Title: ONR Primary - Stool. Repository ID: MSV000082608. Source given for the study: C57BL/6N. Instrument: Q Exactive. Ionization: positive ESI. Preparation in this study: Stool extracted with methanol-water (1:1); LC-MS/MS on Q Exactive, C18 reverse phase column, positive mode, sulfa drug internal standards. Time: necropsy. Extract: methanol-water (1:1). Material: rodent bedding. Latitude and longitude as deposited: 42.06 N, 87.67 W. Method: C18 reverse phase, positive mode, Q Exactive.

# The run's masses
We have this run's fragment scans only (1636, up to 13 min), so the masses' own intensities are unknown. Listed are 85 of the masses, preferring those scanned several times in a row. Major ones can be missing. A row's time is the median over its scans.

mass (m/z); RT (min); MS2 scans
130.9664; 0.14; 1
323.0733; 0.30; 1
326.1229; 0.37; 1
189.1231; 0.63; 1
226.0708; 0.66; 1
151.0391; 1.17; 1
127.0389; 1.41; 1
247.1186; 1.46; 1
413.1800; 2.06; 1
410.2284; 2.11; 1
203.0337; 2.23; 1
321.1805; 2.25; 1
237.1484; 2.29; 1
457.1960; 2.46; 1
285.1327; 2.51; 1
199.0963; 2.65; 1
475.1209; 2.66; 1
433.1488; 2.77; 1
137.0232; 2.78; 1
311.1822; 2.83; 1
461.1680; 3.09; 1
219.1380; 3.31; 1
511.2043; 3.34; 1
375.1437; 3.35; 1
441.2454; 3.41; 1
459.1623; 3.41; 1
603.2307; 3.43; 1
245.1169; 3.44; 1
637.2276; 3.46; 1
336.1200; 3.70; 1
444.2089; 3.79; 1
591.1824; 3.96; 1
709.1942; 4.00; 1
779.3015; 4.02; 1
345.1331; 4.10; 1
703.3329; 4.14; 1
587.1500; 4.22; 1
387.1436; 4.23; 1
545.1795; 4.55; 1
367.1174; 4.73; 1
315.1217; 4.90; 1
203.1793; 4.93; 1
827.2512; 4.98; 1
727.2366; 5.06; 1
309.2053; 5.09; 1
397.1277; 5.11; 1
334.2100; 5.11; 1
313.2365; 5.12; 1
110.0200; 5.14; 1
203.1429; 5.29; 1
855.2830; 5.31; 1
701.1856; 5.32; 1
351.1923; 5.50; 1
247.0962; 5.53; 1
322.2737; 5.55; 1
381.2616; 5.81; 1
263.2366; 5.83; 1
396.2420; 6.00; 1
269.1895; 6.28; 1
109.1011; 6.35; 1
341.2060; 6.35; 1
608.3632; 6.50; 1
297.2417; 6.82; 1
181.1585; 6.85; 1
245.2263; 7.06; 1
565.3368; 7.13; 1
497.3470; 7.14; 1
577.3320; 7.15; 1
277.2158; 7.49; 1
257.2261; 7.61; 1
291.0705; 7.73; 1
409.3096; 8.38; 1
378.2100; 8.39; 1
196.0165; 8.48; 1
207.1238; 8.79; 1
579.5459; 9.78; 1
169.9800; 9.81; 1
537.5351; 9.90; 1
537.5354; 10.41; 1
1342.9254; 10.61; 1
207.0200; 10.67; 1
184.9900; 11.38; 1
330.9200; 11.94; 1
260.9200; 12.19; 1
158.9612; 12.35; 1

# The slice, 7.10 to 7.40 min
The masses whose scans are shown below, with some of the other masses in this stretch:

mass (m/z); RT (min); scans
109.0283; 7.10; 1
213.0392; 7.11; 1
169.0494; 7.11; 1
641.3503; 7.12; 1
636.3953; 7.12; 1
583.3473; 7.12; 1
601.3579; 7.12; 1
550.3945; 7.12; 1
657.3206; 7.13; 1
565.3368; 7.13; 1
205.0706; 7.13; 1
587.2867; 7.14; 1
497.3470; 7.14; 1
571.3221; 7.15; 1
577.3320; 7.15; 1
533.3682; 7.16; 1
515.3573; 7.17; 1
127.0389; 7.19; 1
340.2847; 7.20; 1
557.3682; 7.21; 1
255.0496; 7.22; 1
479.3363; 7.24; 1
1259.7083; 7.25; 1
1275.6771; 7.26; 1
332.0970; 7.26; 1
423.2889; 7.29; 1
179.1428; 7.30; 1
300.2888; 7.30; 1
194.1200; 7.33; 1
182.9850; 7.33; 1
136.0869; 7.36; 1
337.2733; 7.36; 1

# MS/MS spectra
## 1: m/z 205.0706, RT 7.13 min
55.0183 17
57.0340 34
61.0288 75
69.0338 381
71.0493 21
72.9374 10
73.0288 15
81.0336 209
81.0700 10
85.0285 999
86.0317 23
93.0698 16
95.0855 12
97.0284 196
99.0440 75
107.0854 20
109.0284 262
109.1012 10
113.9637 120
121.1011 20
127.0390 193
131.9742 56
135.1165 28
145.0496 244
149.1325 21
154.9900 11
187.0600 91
The ion is C8H13O6+. Confidence 1.00.
Fragment ions: m/z 187.0600 C8H11O5+ (loss of H2O); m/z 145.0496 C6H9O4+ (loss of C2H4O2); m/z 127.0390 C6H7O3+ (loss of C2H6O3); m/z 109.0284 C6H5O2+; m/z 99.0440 C5H7O2+; m/z 97.0284 C5H5O2+; m/z 85.0285 C4H5O2+; m/z 81.0336 C5H5O+; m/z 69.0338 C4H5O+; m/z 61.0288 C2H5O2+

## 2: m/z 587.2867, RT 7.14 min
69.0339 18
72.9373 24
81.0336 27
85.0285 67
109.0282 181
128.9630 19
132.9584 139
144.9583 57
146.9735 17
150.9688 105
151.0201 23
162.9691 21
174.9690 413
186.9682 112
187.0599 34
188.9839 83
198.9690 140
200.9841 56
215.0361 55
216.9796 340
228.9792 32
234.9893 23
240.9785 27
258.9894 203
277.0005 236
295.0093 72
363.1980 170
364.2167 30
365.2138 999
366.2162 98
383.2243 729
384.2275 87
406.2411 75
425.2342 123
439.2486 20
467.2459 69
Precursor loses C6H10O5 to 425.2342. Fragments with one fitting formula: 109.0282 C6H5O2+, 85.0285 C4H5O2+. Tentative formulas, best first: C28H44N4NaO6S+, score 0.08. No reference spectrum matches.

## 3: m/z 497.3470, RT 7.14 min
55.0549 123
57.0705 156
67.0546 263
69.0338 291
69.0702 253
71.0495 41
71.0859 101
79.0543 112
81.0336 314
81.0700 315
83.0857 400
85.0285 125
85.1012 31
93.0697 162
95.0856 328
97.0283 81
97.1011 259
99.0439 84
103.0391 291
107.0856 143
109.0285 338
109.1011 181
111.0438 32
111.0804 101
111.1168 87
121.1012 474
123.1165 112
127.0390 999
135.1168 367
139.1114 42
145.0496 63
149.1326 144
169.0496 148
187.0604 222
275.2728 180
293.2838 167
Best ion formula, uncertain: C28H49O7+. Confidence 0.85.
Fragment ions: m/z 293.2838 C20H37O+; m/z 275.2728 C20H35+; m/z 187.0604 C8H11O5+; m/z 169.0496 C8H9O4+; m/z 149.1326 C11H17+; m/z 145.0496 C6H9O4+; m/z 139.1114 C9H15O+; m/z 135.1168 C10H15+; m/z 127.0390 C6H7O3+; m/z 123.1165 C9H15+; m/z 121.1012 C9H13+; m/z 111.1168 C8H15+; m/z 111.0804 C7H11O+; m/z 109.1011 C8H13+; m/z 109.0285 C6H5O2+; m/z 107.0856 C8H11+; m/z 103.0391 C4H7O3+; m/z 99.0439 C5H7O2+; m/z 97.1011 C7H13+; m/z 97.0283 C5H5O2+; m/z 95.0856 C7H11+; m/z 93.0697 C7H9+; m/z 85.0285 C4H5O2+; m/z 83.0857 C6H11+; m/z 81.0700 C6H9+; m/z 81.0336 C5H5O+; m/z 79.0543 C6H7+; m/z 71.0859 C5H11+; m/z 71.0495 C4H7O+; m/z 69.0702 C5H9+; m/z 69.0338 C4H5O+; m/z 67.0546 C5H7+; m/z 57.0705 C4H9+; m/z 55.0549 C4H7+

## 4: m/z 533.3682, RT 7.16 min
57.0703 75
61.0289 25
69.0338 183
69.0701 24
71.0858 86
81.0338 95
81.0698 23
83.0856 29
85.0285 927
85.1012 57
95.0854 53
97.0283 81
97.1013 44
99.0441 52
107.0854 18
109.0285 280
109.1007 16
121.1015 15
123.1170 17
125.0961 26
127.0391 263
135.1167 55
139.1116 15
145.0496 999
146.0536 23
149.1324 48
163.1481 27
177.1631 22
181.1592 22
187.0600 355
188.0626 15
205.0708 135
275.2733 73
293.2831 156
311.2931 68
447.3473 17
Best ion formula, uncertain: C28H53O9+. Confidence 0.53.
Fragment ions: m/z 311.2931 C20H39O2+; m/z 293.2831 C20H37O+; m/z 275.2733 C20H35+; m/z 205.0708 C8H13O6+; m/z 187.0600 C8H11O5+; m/z 149.1324 C11H17+; m/z 145.0496 C6H9O4+; m/z 135.1167 C10H15+; m/z 127.0391 C6H7O3+; m/z 109.0285 C6H5O2+; m/z 99.0441 C5H7O2+; m/z 97.1013 C7H13+; m/z 97.0283 C5H5O2+; m/z 95.0854 C7H11+; m/z 85.1012 C6H13+; m/z 85.0285 C4H5O2+; m/z 81.0338 C5H5O+; m/z 71.0858 C5H11+; m/z 69.0338 C4H5O+; m/z 57.0703 C4H9+

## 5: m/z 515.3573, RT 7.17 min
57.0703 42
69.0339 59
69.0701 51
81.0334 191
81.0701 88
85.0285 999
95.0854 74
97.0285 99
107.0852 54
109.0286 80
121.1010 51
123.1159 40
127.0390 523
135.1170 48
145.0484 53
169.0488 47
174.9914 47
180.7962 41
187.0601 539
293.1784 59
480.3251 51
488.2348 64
Best ion formula, uncertain: C28H51O8+. This ion alone may not settle the call. Confidence 0.81.
Fragment ions: m/z 187.0601 C8H11O5+; m/z 169.0488 C8H9O4+; m/z 135.1170 C10H15+; m/z 127.0390 C6H7O3+; m/z 123.1159 C9H15+; m/z 121.1010 C9H13+; m/z 109.0286 C6H5O2+; m/z 107.0852 C8H11+; m/z 97.0285 C5H5O2+; m/z 95.0854 C7H11+; m/z 85.0285 C4H5O2+; m/z 81.0701 C6H9+; m/z 81.0334 C5H5O+; m/z 69.0701 C5H9+; m/z 69.0339 C4H5O+; m/z 57.0703 C4H9+

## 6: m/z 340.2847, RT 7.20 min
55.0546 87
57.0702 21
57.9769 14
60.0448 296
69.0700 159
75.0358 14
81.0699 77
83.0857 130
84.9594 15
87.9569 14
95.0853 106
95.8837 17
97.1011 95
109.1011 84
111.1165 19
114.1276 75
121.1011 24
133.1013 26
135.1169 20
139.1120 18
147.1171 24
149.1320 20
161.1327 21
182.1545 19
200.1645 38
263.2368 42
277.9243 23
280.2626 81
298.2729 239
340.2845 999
The ion is C20H38NO3+. Confidence 1.00.
Fragment ions: m/z 340.2845 precursor; m/z 298.2729 C18H36NO2+ (loss of C2H2O); m/z 280.2626 C18H34NO+ (loss of C2H4O2); m/z 263.2368 C18H31O+ (loss of C2H7NO2); m/z 200.1645 C11H22NO2+; m/z 182.1545 C11H20NO+; m/z 161.1327 C12H17+; m/z 149.1320 C11H17+; m/z 147.1171 C11H15+; m/z 139.1120 C9H15O+; m/z 135.1169 C10H15+; m/z 133.1013 C10H13+; m/z 121.1011 C9H13+; m/z 114.1276 C7H16N+; m/z 111.1165 C8H15+; m/z 109.1011 C8H13+; m/z 97.1011 C7H13+; m/z 95.0853 C7H11+; m/z 83.0857 C6H11+; m/z 81.0699 C6H9+; m/z 69.0700 C5H9+; m/z 60.0448 C2H6NO+; m/z 57.0702 C4H9+; m/z 55.0546 C4H7+

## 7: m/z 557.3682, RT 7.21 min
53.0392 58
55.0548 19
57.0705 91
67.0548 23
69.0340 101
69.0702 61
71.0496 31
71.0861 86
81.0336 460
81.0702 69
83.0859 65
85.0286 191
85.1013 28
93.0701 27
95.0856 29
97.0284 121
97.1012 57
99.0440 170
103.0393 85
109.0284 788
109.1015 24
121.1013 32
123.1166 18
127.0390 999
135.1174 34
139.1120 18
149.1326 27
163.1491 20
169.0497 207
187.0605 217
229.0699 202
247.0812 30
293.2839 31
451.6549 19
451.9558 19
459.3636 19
Fragments with one fitting formula: 169.0497 C8H9O4+, 127.0390 C6H7O3+, 109.0284 C6H5O2+, 103.0393 C4H7O3+, 99.0440 C5H7O2+, 97.1012 C7H13+, 97.0284 C5H5O2+, 85.0286 C4H5O2+, 83.0859 C6H11+, 81.0702 C6H9+, 81.0336 C5H5O+, 71.0861 C5H11+, 69.0702 C5H9+, 69.0340 C4H5O+. Formula: undetermined. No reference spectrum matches.

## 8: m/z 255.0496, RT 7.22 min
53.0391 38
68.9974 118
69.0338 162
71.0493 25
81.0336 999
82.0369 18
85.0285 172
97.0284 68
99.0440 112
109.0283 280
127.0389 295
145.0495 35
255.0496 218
C11H11O7+ fits the precursor's mass; [M+H]+ of C11H10O7. Structure not assigned.
Fragment ions: m/z 255.0496 precursor; m/z 127.0389 C6H7O3+; m/z 109.0283 C6H5O2+; m/z 99.0440 C5H7O2+; m/z 97.0284 C5H5O2+; m/z 85.0285 C4H5O2+; m/z 81.0336 C5H5O+; m/z 69.0338 C4H5O+; m/z 68.9974 C3HO2+

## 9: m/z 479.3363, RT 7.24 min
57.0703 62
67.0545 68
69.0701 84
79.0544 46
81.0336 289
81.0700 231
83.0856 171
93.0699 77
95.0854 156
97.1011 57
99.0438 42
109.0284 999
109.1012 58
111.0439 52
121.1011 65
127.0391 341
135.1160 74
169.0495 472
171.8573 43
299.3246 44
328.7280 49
Best ion formula, uncertain: C28H47O6+. Confidence 0.75.
Fragment ions: m/z 169.0495 C8H9O4+; m/z 135.1160 C10H15+; m/z 127.0391 C6H7O3+; m/z 121.1011 C9H13+; m/z 111.0439 C6H7O2+; m/z 109.1012 C8H13+; m/z 109.0284 C6H5O2+; m/z 99.0438 C5H7O2+; m/z 97.1011 C7H13+; m/z 95.0854 C7H11+; m/z 93.0699 C7H9+; m/z 83.0856 C6H11+; m/z 81.0700 C6H9+; m/z 81.0336 C5H5O+; m/z 79.0544 C6H7+; m/z 69.0701 C5H9+; m/z 67.0545 C5H7+; m/z 57.0703 C4H9+

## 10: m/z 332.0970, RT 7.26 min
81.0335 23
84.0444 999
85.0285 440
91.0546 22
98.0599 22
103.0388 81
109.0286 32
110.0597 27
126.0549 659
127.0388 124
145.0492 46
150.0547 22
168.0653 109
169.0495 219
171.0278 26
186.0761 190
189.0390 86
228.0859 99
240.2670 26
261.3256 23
Best ion formula, uncertain: C13H18NO9+. Confidence 0.74.
Fragment ions: m/z 228.0859 C10H14NO5+; m/z 189.0390 C7H9O6+; m/z 186.0761 C8H12NO4+; m/z 169.0495 C8H9O4+; m/z 168.0653 C8H10NO3+; m/z 145.0492 C6H9O4+; m/z 127.0388 C6H7O3+; m/z 126.0549 C6H8NO2+; m/z 103.0388 C4H7O3+; m/z 85.0285 C4H5O2+; m/z 84.0444 C4H6NO+

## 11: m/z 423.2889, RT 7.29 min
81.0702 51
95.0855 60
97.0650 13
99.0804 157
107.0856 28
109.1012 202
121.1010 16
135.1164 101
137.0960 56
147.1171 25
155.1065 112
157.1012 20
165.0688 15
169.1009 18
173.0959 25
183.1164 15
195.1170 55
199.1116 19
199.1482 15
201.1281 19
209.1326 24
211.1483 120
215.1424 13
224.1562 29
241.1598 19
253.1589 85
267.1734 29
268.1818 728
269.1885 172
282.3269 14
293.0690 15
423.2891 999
The ion is C28H39O3+. Confidence 0.93. Class: Steroids and steroid derivatives.
Fragment ions: m/z 423.2891 precursor; m/z 268.1818 C19H24O+•; m/z 253.1589 C18H21O+; m/z 211.1483 C16H19+; m/z 195.1170 C15H15+; m/z 155.1065 C9H15O2+; m/z 137.0960 C9H13O+; m/z 135.1164 C10H15+; m/z 109.1012 C8H13+; m/z 99.0804 C6H11O+; m/z 95.0855 C7H11+; m/z 81.0702 C6H9+

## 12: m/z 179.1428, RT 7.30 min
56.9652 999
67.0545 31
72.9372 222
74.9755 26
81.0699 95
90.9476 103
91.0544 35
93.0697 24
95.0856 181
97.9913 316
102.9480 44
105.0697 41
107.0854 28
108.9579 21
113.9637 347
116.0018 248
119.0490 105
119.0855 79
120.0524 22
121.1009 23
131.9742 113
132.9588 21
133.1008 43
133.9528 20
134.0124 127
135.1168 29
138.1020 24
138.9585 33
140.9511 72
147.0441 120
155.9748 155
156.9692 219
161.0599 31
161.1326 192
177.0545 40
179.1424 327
The ion is C12H19O+. A better scan would help confirm this. Some main peaks are unassigned, so the spectrum may be mixed.

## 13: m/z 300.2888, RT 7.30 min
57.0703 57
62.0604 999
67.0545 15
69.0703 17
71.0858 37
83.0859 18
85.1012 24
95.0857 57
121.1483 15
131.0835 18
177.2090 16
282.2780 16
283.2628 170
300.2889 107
C18H37NO2, seen as [M+H]+. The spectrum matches Palmitoylethanolamide, CCCCCCCCCCCCCCCC(=O)NCCO (MSI level 2). In shorthand, NAE 16:0. Branching and double-bond position are not determined by this spectrum. (Carboximidic acids and derivatives).
Fragment ions: m/z 300.2889 precursor; m/z 283.2628 C18H35O2+ (loss of NH3); m/z 282.2780 C18H36NO+ (loss of H2O); m/z 95.0857 C7H11+; m/z 85.1012 C6H13+; m/z 83.0859 C6H11+; m/z 71.0858 C5H11+; m/z 69.0703 C5H9+; m/z 67.0545 C5H7+; m/z 62.0604 C2H8NO+; m/z 57.0703 C4H9+

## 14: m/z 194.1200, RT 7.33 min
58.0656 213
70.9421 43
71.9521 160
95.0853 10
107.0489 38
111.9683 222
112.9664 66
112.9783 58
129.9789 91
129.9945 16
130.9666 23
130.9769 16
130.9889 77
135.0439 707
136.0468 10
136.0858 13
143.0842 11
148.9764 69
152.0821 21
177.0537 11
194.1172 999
Fragments with one fitting formula: 58.0656 C3H8N+. Formula: undetermined. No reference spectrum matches.

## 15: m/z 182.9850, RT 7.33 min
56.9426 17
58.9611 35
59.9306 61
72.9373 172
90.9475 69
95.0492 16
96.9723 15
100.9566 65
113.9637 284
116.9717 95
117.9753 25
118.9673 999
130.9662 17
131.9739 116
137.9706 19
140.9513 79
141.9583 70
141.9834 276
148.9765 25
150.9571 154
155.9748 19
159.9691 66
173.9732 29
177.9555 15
Likely inorganic or metal-containing ion. Confidence 0.80.

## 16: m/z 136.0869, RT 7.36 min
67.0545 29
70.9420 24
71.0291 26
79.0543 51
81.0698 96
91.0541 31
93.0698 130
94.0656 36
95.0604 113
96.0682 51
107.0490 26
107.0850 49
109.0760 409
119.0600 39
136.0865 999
The ion is C7H10N3+. Confidence 1.00.
Fragment ions: m/z 136.0865 precursor; m/z 119.0600 C7H7N2+ (loss of NH3); m/z 109.0760 C6H9N2+ (loss of HCN); m/z 95.0604 C5H7N2+ (loss of C2H3N); m/z 94.0656 C6H8N+ (loss of CH2N2); m/z 81.0698 C6H9+ (loss of CHN3); m/z 79.0543 C6H7+ (loss of CH3N3); m/z 67.0545 C5H7+ (loss of C2H3N3)

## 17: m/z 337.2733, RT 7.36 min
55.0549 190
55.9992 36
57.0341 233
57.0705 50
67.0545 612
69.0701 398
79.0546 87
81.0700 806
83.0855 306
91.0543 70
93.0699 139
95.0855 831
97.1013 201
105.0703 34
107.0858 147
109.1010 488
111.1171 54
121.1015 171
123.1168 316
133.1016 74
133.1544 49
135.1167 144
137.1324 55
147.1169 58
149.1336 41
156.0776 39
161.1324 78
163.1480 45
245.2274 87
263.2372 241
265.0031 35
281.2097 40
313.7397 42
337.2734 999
Lipid MG 18:2 (C21H38O4, [M+H-H2O]+); chains and positions are not fixed. Confidence 0.91.
Fragment ions: m/z 337.2734 precursor; m/z 263.2372 C18H31O+ (loss of C3H6O2); m/z 163.1480 C12H19+; m/z 161.1324 C12H17+; m/z 147.1169 C11H15+; m/z 137.1324 C10H17+; m/z 135.1167 C10H15+; m/z 133.1016 C10H13+; m/z 123.1168 C9H15+; m/z 121.1015 C9H13+; m/z 111.1171 C8H15+; m/z 109.1010 C8H13+; m/z 107.0858 C8H11+; m/z 105.0703 C8H9+; m/z 97.1013 C7H13+; m/z 95.0855 C7H11+; m/z 93.0699 C7H9+; m/z 91.0543 C7H7+; m/z 83.0855 C6H11+; m/z 81.0700 C6H9+; m/z 79.0546 C6H7+; m/z 69.0701 C5H9+; m/z 67.0545 C5H7+; m/z 57.0705 C4H9+; m/z 57.0341 C3H5O+; m/z 55.0549 C4H7+

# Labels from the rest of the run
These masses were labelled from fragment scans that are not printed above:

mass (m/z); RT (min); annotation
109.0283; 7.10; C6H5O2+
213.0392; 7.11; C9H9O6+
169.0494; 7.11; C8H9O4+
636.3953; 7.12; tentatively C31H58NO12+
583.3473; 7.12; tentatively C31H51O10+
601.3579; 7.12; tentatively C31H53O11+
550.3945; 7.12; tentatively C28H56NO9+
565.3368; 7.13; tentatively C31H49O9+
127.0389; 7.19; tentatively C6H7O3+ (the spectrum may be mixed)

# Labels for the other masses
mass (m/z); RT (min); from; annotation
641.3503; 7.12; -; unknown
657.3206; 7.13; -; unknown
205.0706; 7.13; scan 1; C8H13O6+
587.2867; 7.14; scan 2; unknown
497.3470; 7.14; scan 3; tentatively C28H49O7+
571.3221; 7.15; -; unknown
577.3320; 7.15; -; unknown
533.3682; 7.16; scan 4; tentatively C28H53O9+
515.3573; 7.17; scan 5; tentatively C28H51O8+
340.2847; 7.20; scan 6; C20H38NO3+
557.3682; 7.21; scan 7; unknown
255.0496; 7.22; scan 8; probably C11H10O7 [M+H]+
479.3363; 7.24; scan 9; tentatively C28H47O6+
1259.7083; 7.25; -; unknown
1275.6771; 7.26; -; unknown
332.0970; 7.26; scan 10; tentatively C13H18NO9+
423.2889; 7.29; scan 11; C28H39O3+
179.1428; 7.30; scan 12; probably C12H19O+ (the spectrum may be mixed)
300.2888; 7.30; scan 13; putatively Palmitoylethanolamide or an isomer, C18H37NO2 [M+H]+
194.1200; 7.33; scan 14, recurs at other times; unknown (perhaps background, or a peak's tail)
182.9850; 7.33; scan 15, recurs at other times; probably an inorganic or metal-containing ion (perhaps background, or a peak's tail)
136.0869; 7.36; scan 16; C7H10N3+
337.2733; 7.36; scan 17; MG 18:2, C21H38O4 [M+H-H2O]+